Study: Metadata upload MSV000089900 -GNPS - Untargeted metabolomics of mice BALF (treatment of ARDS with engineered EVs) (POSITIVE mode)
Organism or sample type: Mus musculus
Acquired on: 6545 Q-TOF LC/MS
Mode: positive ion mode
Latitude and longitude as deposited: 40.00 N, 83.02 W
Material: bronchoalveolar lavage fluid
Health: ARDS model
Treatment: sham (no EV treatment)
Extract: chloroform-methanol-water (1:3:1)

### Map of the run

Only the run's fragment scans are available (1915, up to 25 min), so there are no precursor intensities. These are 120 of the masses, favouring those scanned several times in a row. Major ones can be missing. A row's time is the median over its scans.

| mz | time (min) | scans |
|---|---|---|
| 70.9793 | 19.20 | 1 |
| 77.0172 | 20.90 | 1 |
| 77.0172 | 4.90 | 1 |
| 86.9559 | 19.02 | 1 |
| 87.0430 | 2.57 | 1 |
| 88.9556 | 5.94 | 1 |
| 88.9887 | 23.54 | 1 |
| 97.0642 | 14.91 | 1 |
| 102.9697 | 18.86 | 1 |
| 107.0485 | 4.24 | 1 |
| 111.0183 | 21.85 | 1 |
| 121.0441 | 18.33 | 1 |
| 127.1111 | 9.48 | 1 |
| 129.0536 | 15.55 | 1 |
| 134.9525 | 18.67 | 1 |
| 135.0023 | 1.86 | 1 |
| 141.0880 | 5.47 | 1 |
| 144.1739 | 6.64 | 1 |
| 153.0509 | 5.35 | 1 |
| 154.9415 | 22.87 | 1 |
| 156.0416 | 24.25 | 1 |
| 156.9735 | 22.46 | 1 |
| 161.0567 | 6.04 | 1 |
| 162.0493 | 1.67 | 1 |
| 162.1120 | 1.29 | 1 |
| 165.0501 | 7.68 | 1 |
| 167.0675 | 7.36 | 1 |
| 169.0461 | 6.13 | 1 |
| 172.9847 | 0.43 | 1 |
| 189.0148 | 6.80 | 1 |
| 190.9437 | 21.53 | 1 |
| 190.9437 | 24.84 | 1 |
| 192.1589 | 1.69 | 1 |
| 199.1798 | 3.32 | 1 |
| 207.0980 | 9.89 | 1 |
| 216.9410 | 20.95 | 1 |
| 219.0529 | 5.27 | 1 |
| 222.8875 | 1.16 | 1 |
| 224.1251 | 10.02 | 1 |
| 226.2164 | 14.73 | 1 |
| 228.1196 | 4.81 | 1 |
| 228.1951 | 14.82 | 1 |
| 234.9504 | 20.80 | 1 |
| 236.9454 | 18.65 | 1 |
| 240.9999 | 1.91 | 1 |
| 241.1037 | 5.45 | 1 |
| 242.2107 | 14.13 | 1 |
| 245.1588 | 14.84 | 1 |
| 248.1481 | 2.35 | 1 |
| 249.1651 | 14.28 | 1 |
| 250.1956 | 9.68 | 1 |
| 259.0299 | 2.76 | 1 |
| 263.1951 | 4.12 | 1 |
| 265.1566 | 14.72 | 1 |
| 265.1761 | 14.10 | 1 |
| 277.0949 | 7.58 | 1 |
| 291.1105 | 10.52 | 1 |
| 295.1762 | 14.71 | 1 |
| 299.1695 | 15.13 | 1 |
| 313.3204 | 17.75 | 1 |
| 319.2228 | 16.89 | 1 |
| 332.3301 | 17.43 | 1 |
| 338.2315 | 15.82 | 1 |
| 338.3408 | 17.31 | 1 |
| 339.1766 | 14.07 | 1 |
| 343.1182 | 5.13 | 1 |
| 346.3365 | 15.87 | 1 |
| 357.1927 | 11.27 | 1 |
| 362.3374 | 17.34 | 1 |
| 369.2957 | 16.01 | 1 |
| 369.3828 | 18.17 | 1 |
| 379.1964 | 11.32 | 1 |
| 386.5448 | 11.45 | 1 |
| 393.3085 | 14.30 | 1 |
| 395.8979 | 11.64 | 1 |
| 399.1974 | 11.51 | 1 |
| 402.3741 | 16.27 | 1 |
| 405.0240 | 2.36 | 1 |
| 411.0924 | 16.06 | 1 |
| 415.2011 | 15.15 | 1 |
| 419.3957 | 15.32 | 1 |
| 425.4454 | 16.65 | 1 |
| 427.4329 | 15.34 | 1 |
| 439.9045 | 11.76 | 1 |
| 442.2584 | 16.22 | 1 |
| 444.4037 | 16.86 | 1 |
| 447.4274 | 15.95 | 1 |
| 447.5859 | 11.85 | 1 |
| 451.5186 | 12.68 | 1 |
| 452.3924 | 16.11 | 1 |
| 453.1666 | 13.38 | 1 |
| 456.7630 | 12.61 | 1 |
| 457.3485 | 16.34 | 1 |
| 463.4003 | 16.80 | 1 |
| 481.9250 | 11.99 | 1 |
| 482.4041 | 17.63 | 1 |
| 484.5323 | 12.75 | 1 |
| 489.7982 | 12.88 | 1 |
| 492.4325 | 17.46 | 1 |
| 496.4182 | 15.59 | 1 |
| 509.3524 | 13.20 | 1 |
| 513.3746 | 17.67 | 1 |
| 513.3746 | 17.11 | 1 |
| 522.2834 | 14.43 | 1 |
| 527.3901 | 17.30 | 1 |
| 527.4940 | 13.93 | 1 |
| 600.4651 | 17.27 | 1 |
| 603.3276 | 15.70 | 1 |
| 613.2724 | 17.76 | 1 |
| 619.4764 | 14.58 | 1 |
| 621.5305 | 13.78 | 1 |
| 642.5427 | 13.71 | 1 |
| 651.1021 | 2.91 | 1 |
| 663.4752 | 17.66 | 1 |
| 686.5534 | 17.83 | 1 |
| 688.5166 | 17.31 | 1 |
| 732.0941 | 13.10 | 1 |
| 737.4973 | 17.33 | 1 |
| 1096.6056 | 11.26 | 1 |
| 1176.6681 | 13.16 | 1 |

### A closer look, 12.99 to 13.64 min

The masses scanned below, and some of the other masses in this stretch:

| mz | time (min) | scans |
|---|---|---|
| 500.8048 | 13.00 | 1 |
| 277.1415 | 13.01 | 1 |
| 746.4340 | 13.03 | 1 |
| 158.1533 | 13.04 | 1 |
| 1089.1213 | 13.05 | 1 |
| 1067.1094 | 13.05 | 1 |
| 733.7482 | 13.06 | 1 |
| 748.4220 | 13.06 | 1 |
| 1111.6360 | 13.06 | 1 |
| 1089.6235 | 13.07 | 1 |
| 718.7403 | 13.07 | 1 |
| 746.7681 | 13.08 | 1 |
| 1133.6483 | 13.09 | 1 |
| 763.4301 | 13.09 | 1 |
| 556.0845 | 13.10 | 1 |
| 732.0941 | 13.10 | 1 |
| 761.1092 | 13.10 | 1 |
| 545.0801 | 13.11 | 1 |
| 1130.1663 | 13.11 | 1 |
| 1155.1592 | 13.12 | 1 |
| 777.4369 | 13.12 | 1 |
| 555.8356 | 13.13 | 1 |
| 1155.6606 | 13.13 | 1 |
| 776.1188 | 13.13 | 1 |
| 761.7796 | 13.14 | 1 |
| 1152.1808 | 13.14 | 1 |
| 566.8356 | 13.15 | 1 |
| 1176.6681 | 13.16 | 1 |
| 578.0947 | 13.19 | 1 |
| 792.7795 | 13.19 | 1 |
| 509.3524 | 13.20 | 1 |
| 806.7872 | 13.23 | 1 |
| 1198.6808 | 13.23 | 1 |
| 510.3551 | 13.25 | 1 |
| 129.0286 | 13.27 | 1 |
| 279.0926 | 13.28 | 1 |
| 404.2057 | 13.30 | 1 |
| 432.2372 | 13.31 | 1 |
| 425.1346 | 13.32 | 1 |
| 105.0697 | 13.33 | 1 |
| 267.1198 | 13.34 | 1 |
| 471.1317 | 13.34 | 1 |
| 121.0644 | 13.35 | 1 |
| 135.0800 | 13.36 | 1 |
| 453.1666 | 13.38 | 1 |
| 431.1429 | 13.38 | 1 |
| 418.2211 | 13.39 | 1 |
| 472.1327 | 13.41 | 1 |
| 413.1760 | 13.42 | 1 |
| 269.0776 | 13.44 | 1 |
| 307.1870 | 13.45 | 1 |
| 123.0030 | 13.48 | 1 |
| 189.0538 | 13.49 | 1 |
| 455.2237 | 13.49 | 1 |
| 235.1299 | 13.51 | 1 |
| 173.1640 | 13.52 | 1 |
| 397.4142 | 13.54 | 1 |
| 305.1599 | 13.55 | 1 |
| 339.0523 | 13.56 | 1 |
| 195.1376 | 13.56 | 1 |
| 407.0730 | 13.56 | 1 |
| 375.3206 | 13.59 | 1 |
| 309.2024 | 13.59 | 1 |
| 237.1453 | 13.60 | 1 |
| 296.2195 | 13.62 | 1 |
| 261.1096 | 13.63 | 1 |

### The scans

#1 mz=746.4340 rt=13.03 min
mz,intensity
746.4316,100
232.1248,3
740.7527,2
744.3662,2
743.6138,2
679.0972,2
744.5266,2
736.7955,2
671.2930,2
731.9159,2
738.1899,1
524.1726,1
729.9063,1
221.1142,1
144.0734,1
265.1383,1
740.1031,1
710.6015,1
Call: Unassigned.

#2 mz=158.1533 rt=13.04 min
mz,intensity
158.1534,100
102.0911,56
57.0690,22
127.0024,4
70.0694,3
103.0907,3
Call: C9H20NO+; most likely C9H19NO as [M+H]+. No structure assigned. Confidence 0.97.
Peak assignments: 158.1534: C9H20NO+ (precursor) | 102.0911: C5H12NO+ (C4H8 lost) | 57.0690: C4H9+

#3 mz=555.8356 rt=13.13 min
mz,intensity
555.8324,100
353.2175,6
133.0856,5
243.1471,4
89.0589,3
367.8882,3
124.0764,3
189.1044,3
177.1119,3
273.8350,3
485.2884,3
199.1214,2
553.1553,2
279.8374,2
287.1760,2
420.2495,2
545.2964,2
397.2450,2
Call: No annotation.

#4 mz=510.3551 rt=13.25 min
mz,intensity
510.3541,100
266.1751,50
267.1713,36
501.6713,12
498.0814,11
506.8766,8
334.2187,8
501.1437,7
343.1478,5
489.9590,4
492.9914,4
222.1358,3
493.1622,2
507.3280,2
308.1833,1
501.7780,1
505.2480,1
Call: Formula candidates: C25H53NO7P+ 0.20.

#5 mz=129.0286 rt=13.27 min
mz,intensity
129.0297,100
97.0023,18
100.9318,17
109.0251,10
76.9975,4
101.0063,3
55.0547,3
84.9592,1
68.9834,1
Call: Mass differences fit CH4O to 97.0023.

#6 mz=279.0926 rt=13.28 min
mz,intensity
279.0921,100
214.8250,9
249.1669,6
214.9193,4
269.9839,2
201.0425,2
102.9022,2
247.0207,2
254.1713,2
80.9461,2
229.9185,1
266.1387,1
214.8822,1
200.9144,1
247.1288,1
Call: Tentative composition C18H16OP+.

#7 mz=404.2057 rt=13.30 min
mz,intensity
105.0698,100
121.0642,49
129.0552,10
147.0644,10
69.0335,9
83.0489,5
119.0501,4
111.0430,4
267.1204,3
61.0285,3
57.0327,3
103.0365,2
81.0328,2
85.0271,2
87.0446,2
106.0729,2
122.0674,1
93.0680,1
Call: C22H30NO6+; most likely C22H26O6 as [M+NH4]+. No structure assigned. Confidence 0.98.
Peak assignments: 147.0644: C6H11O4+ | 121.0642: C8H9O+ | 105.0698: C8H9+ | 83.0489: C5H7O+ | 69.0335: C4H5O+
Chance of each structure for C22H26O6 [M+NH4]+: Cc1ccc(C2OC3COC(c4ccc(C)cc4)OC3C(C(O)CO)O2)cc1 38% | Cc1ccc(C2OCC(C(O)C(O)C3COC(c4ccc(C)cc4)O3)O2)cc1 9% | Cc1ccccc1C1OC2COC(c3ccccc3C)OC2C(C(O)CO)O1 4% | Cc1ccc(C2OCC(C3OC(c4ccc(C)cc4)OC3C(O)CO)O2)cc1 3% | something else 46%

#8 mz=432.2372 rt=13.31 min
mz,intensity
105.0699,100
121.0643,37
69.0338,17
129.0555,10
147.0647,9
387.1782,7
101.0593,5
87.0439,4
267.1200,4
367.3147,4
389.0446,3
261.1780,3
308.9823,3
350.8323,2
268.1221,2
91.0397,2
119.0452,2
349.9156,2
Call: Tentative composition C24H34NO6+. Confidence 0.85.
Peak assignments: 387.1782: C22H27O6+ (C2H7N lost) | 147.0647: C6H11O4+ | 121.0643: C8H9O+ | 105.0699: C8H9+ | 101.0593: C5H9O2+ | 87.0439: C4H7O2+ | 69.0338: C4H5O+

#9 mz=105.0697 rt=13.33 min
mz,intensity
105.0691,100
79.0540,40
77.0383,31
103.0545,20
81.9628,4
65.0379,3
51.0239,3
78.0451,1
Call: The ion is C8H9+. Confidence 1.00.
Peak assignments: 105.0691: C8H9+ (precursor) | 79.0540: C6H7+ (C2H2 lost) | 77.0383: C6H5+ (C2H4 lost) | 65.0379: C5H5+ (C3H4 lost)

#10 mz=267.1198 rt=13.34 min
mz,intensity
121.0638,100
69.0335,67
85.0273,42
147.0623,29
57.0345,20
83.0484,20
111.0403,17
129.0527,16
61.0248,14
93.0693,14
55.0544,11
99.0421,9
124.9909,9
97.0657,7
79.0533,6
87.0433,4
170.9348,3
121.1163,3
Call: The ion is C14H19O5+. Confidence 1.00.
Peak assignments: 121.0638: C8H9O+ | 93.0693: C7H9+ | 85.0273: C4H5O2+ | 83.0484: C5H7O+ | 79.0533: C6H7+ | 69.0335: C4H5O+ | 55.0544: C4H7+
Chance of each structure for C14H20O6 [M+H-H2O]+: Cc1ccc(C2OC(CO)C(O)C(C(O)CO)O2)cc1 6% | Cc1ccc(C2OCC(O)C(C(O)C(O)CO)O2)cc1 6% | something else 88%

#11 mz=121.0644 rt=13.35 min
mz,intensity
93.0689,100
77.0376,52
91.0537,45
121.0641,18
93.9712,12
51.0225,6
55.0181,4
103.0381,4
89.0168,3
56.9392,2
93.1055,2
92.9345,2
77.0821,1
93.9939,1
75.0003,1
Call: The ion is C8H9O+. Confidence 1.00. Likely class: Benzene and substituted derivatives.
Peak assignments: 121.0641: C8H9O+ (precursor) | 93.0689: C7H9+ (CO lost) | 91.0537: C7H7+ (CH2O lost) | 77.0376: C6H5+ (C2H4O lost) | 55.0181: C3H3O+ (C5H6 lost) | 51.0225: C4H3+ (C4H6O lost)

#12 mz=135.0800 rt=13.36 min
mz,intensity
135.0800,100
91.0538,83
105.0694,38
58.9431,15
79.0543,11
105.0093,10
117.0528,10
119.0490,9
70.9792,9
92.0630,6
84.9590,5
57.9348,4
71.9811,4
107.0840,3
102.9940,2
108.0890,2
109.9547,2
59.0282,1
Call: C9H11O+; most likely C9H10O as [M+H]+. No structure assigned. Confidence 0.75.
Peak assignments: 135.0800: C9H11O+ (precursor) | 119.0490: C8H7O+ (CH4 lost) | 105.0694: C8H9+ (CH2O lost) | 91.0538: C7H7+ (C2H4O lost) | 79.0543: C6H7+ (C3H4O lost)

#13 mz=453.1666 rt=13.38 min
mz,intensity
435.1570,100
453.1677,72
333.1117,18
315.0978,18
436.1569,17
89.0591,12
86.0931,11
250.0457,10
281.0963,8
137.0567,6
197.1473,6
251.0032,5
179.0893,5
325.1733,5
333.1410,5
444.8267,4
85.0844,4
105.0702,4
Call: Mass differences fit H2O to 435.1570.

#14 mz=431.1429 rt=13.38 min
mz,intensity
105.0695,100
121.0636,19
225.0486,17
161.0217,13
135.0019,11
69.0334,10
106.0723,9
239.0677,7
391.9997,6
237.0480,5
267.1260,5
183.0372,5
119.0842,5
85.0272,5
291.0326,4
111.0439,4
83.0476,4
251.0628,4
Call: Comes out with scan 7, and together they fit one molecule, C22H26O6, as [M+NH4]+ there and [M+2Na-H]+ here. Without that clue: Not annotated.

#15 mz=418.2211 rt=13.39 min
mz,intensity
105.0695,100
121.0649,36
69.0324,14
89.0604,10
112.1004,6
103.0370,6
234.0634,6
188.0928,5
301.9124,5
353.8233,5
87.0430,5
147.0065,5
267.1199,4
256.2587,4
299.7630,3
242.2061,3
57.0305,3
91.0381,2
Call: Tentative composition C23H32NO6+. This scan alone may not settle the call. Confidence 0.79.
Peak assignments: 121.0649: C8H9O+ | 105.0695: C8H9+ | 87.0430: C4H7O2+ | 69.0324: C4H5O+

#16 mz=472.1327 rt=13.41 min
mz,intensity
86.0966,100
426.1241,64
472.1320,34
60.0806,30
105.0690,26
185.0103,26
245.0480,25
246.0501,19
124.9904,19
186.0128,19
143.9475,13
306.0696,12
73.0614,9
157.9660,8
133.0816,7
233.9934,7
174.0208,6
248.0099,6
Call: No annotation.

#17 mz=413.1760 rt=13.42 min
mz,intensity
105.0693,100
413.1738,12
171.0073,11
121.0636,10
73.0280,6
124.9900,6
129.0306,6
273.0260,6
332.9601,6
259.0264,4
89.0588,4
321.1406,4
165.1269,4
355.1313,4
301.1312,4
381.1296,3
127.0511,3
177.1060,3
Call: No annotation.

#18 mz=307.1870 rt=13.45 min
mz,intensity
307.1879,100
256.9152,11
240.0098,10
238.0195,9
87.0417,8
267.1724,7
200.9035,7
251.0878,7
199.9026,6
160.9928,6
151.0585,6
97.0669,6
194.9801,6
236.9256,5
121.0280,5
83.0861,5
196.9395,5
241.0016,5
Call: Unknown.

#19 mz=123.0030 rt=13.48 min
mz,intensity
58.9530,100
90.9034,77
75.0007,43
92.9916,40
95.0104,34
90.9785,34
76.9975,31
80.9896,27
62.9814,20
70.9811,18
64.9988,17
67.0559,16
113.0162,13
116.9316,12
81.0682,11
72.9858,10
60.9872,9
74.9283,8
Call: Reads as inorganic or metal-containing ion. This scan alone may not settle the call. Confidence 0.77.

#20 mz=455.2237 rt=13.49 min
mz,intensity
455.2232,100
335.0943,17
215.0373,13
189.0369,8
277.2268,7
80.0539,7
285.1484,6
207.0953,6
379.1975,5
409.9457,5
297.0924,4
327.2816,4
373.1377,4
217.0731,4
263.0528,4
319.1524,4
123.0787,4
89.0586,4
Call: No annotation.

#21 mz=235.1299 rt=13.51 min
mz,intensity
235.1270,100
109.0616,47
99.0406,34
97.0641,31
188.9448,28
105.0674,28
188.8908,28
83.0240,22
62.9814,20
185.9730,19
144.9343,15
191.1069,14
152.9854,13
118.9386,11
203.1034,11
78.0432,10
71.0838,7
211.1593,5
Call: Mass differences fit CH4O to 203.1034.

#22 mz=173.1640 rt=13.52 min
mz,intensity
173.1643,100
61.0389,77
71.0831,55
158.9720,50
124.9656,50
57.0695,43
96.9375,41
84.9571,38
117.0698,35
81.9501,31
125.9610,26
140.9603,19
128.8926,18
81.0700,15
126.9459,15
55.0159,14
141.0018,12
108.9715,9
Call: Tentative composition C9H21N2O+. Some main peaks are unassigned, so the spectrum may be mixed.

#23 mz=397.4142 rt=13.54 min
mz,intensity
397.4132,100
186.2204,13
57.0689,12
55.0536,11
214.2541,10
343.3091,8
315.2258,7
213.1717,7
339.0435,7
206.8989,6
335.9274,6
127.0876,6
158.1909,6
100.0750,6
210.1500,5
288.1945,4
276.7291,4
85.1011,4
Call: Tentative composition C25H53N2O+.

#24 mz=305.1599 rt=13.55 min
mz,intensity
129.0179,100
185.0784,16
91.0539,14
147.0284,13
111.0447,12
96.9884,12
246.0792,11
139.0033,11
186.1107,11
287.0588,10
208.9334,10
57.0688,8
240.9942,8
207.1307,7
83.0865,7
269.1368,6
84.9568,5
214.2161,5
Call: Tentative composition C14H25O7+. This scan alone may not settle the call. Confidence 0.71.
Peak assignments: 269.1368: C14H21O5+ (2 H2O lost) | 147.0284: C5H7O5+ | 129.0179: C5H5O4+ | 91.0539: C7H7+ | 57.0688: C4H9+
Chance of each structure for C14H24O7 [M+H]+: 5-butoxy-3-butoxycarbonyl-3-hydroxy-5-oxopentanoic acid, CCCCOC(=O)CC(O)(CC(=O)O)C(=O)OCCCC 22% | 1,3-Dibutyl citrate, CCCCOC(=O)CC(O)(CC(=O)OCCCC)C(=O)O 14% | something else 64%

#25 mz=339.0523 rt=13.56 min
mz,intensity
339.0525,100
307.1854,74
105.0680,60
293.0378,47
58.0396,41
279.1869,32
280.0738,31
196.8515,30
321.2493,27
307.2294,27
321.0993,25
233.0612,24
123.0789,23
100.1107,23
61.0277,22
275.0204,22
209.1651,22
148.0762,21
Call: Unassigned.

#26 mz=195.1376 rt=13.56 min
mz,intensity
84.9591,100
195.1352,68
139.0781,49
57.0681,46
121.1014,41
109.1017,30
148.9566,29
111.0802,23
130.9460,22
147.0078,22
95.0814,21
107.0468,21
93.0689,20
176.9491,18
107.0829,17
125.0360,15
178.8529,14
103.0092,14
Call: Not annotated.

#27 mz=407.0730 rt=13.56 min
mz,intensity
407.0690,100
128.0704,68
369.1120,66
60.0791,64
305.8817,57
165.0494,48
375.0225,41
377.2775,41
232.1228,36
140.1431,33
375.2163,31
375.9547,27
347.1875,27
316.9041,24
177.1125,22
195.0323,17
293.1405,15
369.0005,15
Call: Not annotated.

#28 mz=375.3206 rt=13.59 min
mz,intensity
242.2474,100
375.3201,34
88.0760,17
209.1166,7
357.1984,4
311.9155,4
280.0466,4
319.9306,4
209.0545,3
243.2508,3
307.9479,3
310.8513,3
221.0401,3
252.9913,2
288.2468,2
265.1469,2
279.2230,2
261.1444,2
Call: Formula candidates: C20H43N2O4+ 0.35.

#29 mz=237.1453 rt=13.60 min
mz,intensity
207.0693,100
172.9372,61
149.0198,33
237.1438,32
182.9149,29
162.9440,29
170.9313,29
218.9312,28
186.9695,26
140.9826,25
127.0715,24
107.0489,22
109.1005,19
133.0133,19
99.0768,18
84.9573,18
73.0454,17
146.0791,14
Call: No confident match or formula.

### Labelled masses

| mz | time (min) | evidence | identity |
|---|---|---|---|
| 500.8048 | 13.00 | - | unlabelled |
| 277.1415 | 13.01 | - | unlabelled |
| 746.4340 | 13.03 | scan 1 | unlabelled |
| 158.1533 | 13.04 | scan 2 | probably C9H19NO [M+H]+ |
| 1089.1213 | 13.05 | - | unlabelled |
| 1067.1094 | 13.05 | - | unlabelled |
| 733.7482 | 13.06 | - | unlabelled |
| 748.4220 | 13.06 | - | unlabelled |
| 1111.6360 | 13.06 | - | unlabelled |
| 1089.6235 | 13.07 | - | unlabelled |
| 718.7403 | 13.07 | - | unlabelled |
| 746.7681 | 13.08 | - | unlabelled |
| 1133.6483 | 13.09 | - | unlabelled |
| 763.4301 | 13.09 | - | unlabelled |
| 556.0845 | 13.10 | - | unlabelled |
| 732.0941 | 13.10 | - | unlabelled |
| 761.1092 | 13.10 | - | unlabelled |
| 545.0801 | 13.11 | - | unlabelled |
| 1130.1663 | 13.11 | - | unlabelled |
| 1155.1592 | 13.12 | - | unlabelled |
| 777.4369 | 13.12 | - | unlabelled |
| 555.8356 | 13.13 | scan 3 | unlabelled |
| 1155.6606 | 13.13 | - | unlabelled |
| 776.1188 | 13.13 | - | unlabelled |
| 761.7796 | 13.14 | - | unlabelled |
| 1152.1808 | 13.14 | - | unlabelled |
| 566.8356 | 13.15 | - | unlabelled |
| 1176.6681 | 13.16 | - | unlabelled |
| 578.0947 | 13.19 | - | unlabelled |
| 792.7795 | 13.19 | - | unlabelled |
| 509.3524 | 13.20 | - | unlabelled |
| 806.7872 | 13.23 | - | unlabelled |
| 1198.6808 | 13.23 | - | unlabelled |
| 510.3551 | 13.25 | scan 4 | unlabelled |
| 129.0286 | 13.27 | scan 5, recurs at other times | unlabelled (perhaps background, or a peak's tail) |
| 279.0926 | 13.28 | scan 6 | tentatively C18H16OP+ |
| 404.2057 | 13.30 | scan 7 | probably C22H26O6 [M+NH4]+ |
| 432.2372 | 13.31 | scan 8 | tentatively C24H34NO6+ |
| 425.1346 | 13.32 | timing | probably [M+K]+ of the molecule that gives 404.2057 (C22H26O6) |
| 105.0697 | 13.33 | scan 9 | C8H9+ |
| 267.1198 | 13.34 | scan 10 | C14H19O5+ |
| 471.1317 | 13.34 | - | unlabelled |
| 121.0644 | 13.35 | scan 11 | C8H9O+ |
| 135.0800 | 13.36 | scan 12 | probably C9H10O [M+H]+ |
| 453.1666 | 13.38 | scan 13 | unlabelled |
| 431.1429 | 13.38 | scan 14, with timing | probably [M+2Na-H]+ of the molecule that gives 404.2057 (C22H26O6) |
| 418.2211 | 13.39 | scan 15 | tentatively C23H32NO6+ |
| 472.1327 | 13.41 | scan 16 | unlabelled |
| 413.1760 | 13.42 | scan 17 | unlabelled |
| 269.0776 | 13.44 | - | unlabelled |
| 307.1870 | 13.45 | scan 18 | unlabelled |
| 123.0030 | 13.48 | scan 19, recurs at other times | probably an inorganic or metal-containing ion (perhaps background, or a peak's tail) |
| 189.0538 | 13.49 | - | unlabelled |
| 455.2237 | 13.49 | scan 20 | unlabelled |
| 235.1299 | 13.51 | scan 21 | unlabelled |
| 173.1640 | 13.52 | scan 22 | tentatively C9H21N2O+ (the spectrum may be mixed) |
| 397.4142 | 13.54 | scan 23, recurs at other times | tentatively C25H53N2O+ (perhaps background, or a peak's tail) |
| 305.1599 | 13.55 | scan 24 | tentatively C14H25O7+ |
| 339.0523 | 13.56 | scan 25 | unlabelled |
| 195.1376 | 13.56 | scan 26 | unlabelled |
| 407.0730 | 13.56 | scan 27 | unlabelled |
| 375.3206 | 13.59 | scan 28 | unlabelled |
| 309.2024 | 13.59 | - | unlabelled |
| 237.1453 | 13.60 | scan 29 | unlabelled |
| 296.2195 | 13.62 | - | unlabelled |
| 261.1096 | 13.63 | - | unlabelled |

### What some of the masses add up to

- At 13.30 min, 3 masses probably come from one molecule, C22H26O6: 404.2057 [M+NH4]+, 425.1346 [M+K]+ and 431.1429 [M+2Na-H]+.